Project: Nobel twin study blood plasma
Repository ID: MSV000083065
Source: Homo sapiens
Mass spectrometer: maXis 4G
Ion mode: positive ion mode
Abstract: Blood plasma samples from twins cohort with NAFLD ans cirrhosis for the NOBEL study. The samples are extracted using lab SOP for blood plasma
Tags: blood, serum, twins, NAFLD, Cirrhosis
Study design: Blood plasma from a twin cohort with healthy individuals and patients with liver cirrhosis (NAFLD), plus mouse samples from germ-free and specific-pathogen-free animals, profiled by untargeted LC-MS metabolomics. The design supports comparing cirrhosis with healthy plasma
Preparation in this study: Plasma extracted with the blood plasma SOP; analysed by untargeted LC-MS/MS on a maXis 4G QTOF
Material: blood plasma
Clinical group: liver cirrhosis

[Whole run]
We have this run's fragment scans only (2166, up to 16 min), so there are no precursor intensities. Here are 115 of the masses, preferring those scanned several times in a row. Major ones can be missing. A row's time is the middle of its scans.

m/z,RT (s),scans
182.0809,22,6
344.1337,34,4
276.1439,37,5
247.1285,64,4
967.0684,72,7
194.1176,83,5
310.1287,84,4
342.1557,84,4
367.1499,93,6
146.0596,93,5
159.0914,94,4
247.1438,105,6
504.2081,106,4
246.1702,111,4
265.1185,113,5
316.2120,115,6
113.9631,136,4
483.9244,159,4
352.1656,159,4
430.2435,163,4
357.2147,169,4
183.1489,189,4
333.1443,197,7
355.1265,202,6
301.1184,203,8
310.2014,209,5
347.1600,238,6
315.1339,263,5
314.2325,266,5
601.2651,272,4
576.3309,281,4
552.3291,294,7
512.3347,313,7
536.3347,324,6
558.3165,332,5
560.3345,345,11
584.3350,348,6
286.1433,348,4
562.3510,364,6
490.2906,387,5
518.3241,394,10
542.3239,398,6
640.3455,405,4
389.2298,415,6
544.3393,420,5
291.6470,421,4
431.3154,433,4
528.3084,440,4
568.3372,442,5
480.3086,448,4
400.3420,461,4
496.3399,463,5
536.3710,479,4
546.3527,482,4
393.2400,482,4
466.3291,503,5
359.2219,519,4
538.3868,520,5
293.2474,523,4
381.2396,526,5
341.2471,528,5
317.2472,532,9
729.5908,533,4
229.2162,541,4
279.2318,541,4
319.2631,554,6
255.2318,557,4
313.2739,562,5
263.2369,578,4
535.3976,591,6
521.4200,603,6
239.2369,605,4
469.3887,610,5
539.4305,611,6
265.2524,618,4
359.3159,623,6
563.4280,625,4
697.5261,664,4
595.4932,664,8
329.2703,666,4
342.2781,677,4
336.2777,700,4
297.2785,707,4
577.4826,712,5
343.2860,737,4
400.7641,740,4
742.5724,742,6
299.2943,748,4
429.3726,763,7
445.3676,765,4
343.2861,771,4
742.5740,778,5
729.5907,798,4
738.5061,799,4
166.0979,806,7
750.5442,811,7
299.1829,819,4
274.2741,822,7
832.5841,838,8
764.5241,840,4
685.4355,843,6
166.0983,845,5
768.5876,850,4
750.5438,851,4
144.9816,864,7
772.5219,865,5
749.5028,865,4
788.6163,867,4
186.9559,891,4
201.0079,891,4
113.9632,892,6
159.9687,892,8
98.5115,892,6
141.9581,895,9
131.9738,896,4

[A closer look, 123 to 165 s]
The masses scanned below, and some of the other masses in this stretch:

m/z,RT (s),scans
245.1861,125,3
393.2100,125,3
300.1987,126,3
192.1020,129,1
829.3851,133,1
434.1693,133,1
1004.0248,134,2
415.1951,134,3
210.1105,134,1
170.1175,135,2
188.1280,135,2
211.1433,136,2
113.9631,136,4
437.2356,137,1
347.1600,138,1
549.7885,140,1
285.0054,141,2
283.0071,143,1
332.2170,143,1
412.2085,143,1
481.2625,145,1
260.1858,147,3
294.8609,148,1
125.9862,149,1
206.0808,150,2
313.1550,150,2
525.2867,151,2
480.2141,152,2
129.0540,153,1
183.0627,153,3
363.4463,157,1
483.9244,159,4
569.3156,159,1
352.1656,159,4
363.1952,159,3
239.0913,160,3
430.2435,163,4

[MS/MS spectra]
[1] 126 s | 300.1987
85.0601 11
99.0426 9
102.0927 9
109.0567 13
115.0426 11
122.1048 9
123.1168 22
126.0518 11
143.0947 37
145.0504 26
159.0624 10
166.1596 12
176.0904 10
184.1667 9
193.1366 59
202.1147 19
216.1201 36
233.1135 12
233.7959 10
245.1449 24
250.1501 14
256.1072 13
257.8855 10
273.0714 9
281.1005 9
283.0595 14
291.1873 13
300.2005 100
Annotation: Fragments with one fitting formula: 123.1168 C9H15+. No confident formula. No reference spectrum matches.

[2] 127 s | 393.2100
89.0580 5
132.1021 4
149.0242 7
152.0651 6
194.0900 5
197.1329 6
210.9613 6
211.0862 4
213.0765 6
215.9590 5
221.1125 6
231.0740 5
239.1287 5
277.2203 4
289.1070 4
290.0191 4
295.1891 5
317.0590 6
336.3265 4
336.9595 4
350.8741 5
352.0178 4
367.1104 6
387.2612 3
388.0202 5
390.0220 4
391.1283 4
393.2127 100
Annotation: Fragments with one fitting formula: 132.1021 C6H14NO2+. No confident formula. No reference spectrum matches.

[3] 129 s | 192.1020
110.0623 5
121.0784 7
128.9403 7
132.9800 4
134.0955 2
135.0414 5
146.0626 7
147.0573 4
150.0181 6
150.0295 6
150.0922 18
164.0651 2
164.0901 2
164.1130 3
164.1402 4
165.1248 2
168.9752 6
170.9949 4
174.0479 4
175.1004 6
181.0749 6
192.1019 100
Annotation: The ion is C11H14NO2+. This scan alone may not settle the call.

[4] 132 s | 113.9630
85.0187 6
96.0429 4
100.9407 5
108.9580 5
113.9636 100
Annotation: Likely inorganic or metal-containing ion. This scan alone may not settle the call. Estimated probability 0.76.

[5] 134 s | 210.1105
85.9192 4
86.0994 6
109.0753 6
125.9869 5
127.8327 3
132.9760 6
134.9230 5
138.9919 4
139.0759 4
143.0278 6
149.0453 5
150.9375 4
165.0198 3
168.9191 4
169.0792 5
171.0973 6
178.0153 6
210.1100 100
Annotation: Ion formula probably C9H17NNaO3+. This scan alone may not settle the call.

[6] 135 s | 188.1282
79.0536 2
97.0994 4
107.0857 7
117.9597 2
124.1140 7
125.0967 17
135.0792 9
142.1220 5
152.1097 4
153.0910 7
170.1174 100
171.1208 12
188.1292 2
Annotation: Ion C9H18NO3+, likely [M+H]+ of C9H17NO3; structure open. Estimated probability 0.92. Likely class: Fatty Acyls. This scan alone may not settle the call.
Chance of each structure for C9H17NO3 [M+H]+:
- 9-amino-9-oxononanoic acid, NC(=O)CCCCCCCC(=O)O (0.28)
- 3-(2-amino-2-oxoethyl)-5-methylhexanoic acid, CC(C)CC(CC(N)=O)CC(=O)O (0.05)
- something else (0.67)
Assigned peaks:
- 107.0857 C8H11+
- 125.0967 C8H13O+ (loss of CH5NO2)
- 135.0792 C9H11O+ (loss of 2 H2O + NH3)
- 142.1220 C8H16NO+ (loss of CH2O2)
- 153.0910 C9H13O2+ (loss of H2O + NH3)
- 170.1174 C9H16NO2+ (loss of H2O)
- 188.1292 C9H18NO3+ (precursor)

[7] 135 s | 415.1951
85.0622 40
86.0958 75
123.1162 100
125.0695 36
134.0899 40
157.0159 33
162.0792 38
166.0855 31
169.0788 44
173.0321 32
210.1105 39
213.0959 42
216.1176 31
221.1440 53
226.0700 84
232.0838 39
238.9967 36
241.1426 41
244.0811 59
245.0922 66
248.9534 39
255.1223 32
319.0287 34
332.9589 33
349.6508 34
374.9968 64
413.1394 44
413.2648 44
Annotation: Fragments with one fitting formula: 123.1162 C9H15+, 86.0958 C5H12N+. Possible markers: 86.0958 (leucine or isoleucine immonium). No confident formula. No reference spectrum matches.

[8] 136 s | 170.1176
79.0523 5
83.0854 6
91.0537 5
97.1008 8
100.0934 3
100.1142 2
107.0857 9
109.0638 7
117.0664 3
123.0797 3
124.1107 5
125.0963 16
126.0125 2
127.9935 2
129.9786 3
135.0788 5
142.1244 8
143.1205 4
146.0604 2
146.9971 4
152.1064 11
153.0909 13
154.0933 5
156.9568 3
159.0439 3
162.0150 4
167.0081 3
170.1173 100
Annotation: The ion is C9H16NO2+.

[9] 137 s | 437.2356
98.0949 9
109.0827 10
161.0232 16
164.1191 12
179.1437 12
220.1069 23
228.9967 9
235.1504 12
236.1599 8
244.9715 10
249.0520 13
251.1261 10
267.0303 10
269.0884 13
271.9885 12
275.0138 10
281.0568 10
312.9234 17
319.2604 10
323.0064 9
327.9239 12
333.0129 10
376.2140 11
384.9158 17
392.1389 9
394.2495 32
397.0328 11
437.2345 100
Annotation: The ion is C18H38NaO10+. This ion alone may not settle the call.

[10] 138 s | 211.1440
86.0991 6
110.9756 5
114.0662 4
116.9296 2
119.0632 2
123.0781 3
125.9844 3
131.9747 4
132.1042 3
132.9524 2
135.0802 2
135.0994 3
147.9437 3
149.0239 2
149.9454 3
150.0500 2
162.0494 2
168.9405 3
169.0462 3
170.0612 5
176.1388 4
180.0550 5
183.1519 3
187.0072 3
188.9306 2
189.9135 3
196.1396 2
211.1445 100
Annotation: Ion formula probably C11H19N2O2+.

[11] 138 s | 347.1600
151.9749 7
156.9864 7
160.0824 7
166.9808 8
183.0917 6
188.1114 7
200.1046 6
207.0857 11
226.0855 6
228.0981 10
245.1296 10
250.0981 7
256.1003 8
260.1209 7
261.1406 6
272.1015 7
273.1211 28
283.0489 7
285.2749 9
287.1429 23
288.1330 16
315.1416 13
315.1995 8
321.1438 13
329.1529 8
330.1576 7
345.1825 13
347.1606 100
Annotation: The ion is C18H23N2O5+. This scan alone may not settle the call.

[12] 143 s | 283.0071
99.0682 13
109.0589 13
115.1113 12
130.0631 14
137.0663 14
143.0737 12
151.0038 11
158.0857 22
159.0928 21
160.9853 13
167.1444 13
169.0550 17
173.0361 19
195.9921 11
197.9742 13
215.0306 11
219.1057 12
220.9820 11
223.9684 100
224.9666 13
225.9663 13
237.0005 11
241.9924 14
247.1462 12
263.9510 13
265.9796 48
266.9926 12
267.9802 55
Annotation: Ion formula probably C11H12BrN2O2+. This scan alone may not settle the call. Some main peaks are unassigned, so the spectrum may be mixed.

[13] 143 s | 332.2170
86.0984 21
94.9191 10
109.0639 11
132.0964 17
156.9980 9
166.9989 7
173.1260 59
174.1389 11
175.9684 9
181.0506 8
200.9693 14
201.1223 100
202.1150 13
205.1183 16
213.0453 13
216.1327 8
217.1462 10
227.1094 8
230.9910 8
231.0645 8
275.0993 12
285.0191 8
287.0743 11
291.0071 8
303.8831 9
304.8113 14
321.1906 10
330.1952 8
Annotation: Ion formula probably C15H30N3O5+. This scan alone may not settle the call.

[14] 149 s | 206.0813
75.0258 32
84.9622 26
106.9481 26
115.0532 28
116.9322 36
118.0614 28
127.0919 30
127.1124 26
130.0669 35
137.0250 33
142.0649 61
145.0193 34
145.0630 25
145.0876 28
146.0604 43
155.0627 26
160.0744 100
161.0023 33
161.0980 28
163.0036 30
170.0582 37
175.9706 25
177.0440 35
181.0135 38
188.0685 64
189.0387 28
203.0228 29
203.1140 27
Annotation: The ion is C11H12NO3+. Some main peaks are unassigned, so the spectrum may be mixed.

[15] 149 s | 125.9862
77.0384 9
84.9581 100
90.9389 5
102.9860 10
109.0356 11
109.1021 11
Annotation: Likely inorganic or metal-containing ion. This scan alone may not settle the call. Estimated probability 0.78.

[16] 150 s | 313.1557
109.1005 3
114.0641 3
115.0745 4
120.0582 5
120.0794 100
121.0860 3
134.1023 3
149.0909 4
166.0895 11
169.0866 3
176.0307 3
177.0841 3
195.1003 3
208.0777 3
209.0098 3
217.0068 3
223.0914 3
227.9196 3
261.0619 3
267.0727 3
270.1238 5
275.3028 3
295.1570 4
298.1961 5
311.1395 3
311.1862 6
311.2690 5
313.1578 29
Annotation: Ion formula probably C18H21N2O3+.

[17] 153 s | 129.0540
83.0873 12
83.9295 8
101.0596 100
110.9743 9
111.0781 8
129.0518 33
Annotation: Ion formula probably C6H9O3+. Estimated probability 0.84.
Assigned peaks:
- 101.0596 C5H9O2+ (loss of CO)

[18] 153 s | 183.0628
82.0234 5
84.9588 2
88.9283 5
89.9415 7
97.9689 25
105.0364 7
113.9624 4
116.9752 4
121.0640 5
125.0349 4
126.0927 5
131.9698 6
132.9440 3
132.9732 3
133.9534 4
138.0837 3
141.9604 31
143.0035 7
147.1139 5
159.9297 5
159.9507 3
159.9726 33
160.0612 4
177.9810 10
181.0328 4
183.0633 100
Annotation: Likely inorganic or metal-containing ion. This scan alone may not settle the call. Estimated probability 0.78.

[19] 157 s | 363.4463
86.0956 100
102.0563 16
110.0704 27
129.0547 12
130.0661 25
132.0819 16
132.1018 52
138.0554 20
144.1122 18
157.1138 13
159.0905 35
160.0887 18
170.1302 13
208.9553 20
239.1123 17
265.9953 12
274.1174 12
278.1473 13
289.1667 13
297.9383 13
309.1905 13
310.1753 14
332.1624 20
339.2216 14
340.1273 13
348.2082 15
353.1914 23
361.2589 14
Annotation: Fragments with one fitting formula: 144.1122 C6H14N3O+, 132.1018 C6H14NO2+, 129.0547 C6H9O3+, 110.0704 C5H8N3+, 86.0956 C5H12N+. Possible markers: 110.0704 (histidine immonium), 86.0956 (leucine or isoleucine immonium). No confident formula. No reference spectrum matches.

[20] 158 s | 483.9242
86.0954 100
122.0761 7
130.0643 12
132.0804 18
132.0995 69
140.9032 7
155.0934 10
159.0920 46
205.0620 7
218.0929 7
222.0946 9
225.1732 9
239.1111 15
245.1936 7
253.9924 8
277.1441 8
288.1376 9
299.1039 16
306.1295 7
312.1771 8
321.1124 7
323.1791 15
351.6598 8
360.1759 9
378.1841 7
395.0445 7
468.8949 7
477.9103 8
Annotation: Fragments with one fitting formula: 132.0804 C9H10N+, 130.0643 C9H8N+. No confident formula. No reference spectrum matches.

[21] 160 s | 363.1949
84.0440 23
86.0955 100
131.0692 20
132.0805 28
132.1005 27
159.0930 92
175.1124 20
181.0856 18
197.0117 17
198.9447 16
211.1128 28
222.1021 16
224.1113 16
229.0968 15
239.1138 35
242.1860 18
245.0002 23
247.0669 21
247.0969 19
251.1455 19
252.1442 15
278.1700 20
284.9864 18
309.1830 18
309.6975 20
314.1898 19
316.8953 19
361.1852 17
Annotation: Fragments with one fitting formula: 132.0805 C9H10N+, 86.0955 C5H12N+, 84.0440 C4H6NO+. Possible markers: 86.0955 (leucine or isoleucine immonium), 84.0440 (glutamate or glutamine fragment). No confident formula. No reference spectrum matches.

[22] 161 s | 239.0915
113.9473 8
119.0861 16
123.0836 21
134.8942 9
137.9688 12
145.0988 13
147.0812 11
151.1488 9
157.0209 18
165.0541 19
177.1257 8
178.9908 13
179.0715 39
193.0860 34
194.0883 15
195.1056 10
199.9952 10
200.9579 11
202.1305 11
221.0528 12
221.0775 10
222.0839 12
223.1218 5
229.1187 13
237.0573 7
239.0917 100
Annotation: Ion formula probably C12H15O5+.

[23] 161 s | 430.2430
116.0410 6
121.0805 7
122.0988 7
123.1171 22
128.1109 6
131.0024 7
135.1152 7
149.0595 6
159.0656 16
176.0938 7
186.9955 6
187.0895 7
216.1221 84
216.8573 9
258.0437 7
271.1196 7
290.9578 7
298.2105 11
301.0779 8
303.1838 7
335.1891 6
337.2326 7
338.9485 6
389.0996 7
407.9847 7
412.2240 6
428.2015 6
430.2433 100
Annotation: Tentatively COC(=O)CCC(=O)OCCN1C(C)(C)CC(OC(=O)CCC(=O)OC)CC1(C)C (C21H35NO8, [M+H]+). Estimated probability 0.63. Likely class: Carboxylic acids and derivatives. This scan alone may not settle the call.
Chance of each structure for C21H35NO8 [M+H]+:
- COC(=O)CCC(=O)OCCN1C(C)(C)CC(OC(=O)CCC(=O)OC)CC1(C)C (0.63)
- something else (0.37)
Assigned peaks:
- 123.1171 C9H15+
- 149.0595 C9H9O2+
- 159.0656 C7H11O4+
- 216.1221 C10H18NO4+
- 430.2433 C21H36NO8+ (precursor)

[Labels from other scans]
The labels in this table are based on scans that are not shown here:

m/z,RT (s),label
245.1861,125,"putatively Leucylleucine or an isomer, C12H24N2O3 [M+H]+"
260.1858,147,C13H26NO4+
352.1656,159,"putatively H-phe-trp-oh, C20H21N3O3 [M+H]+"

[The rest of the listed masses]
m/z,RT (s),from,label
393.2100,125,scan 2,unassigned
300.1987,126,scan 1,unassigned
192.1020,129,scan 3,probably C11H14NO2+
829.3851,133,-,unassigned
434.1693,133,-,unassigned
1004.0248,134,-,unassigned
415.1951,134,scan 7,unassigned
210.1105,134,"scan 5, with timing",probably [M+Na]+ of the molecule that gives 188.1280 (C9H17NO3)
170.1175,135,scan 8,probably C9H16NO2+
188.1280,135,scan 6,probably C9H17NO3 [M+H]+
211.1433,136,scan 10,tentatively C11H19N2O2+
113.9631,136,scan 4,probably an inorganic or metal-containing ion
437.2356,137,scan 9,probably C18H38NaO10+
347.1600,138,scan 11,probably C18H23N2O5+
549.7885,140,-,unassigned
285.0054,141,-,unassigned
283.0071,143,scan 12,tentatively C11H12BrN2O2+ (the spectrum may be mixed)
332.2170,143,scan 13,tentatively C15H30N3O5+
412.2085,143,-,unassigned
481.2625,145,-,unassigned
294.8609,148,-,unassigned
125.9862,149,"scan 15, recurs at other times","probably an inorganic or metal-containing ion (perhaps background, or a peak's tail)"
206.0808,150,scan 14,probably C11H12NO3+ (the spectrum may be mixed)
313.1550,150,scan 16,tentatively C18H21N2O3+
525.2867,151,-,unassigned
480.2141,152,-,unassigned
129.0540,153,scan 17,tentatively C6H9O3+
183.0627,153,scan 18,probably an inorganic or metal-containing ion
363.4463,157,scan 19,unassigned
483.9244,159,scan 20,unassigned
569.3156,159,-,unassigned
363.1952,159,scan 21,unassigned
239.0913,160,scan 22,tentatively C12H15O5+
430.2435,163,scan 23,"tentatively COC(=O)CCC(=O)OCCN1C(C)(C)CC(OC(=O)CCC(=O)OC)CC1(C)C, C21H35NO8 [M+H]+, usually a lab contaminant"

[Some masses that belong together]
- At 135 s, 2 masses probably come from one molecule, C9H17NO3: 188.1280 [M+H]+ and 210.1105 [M+Na]+.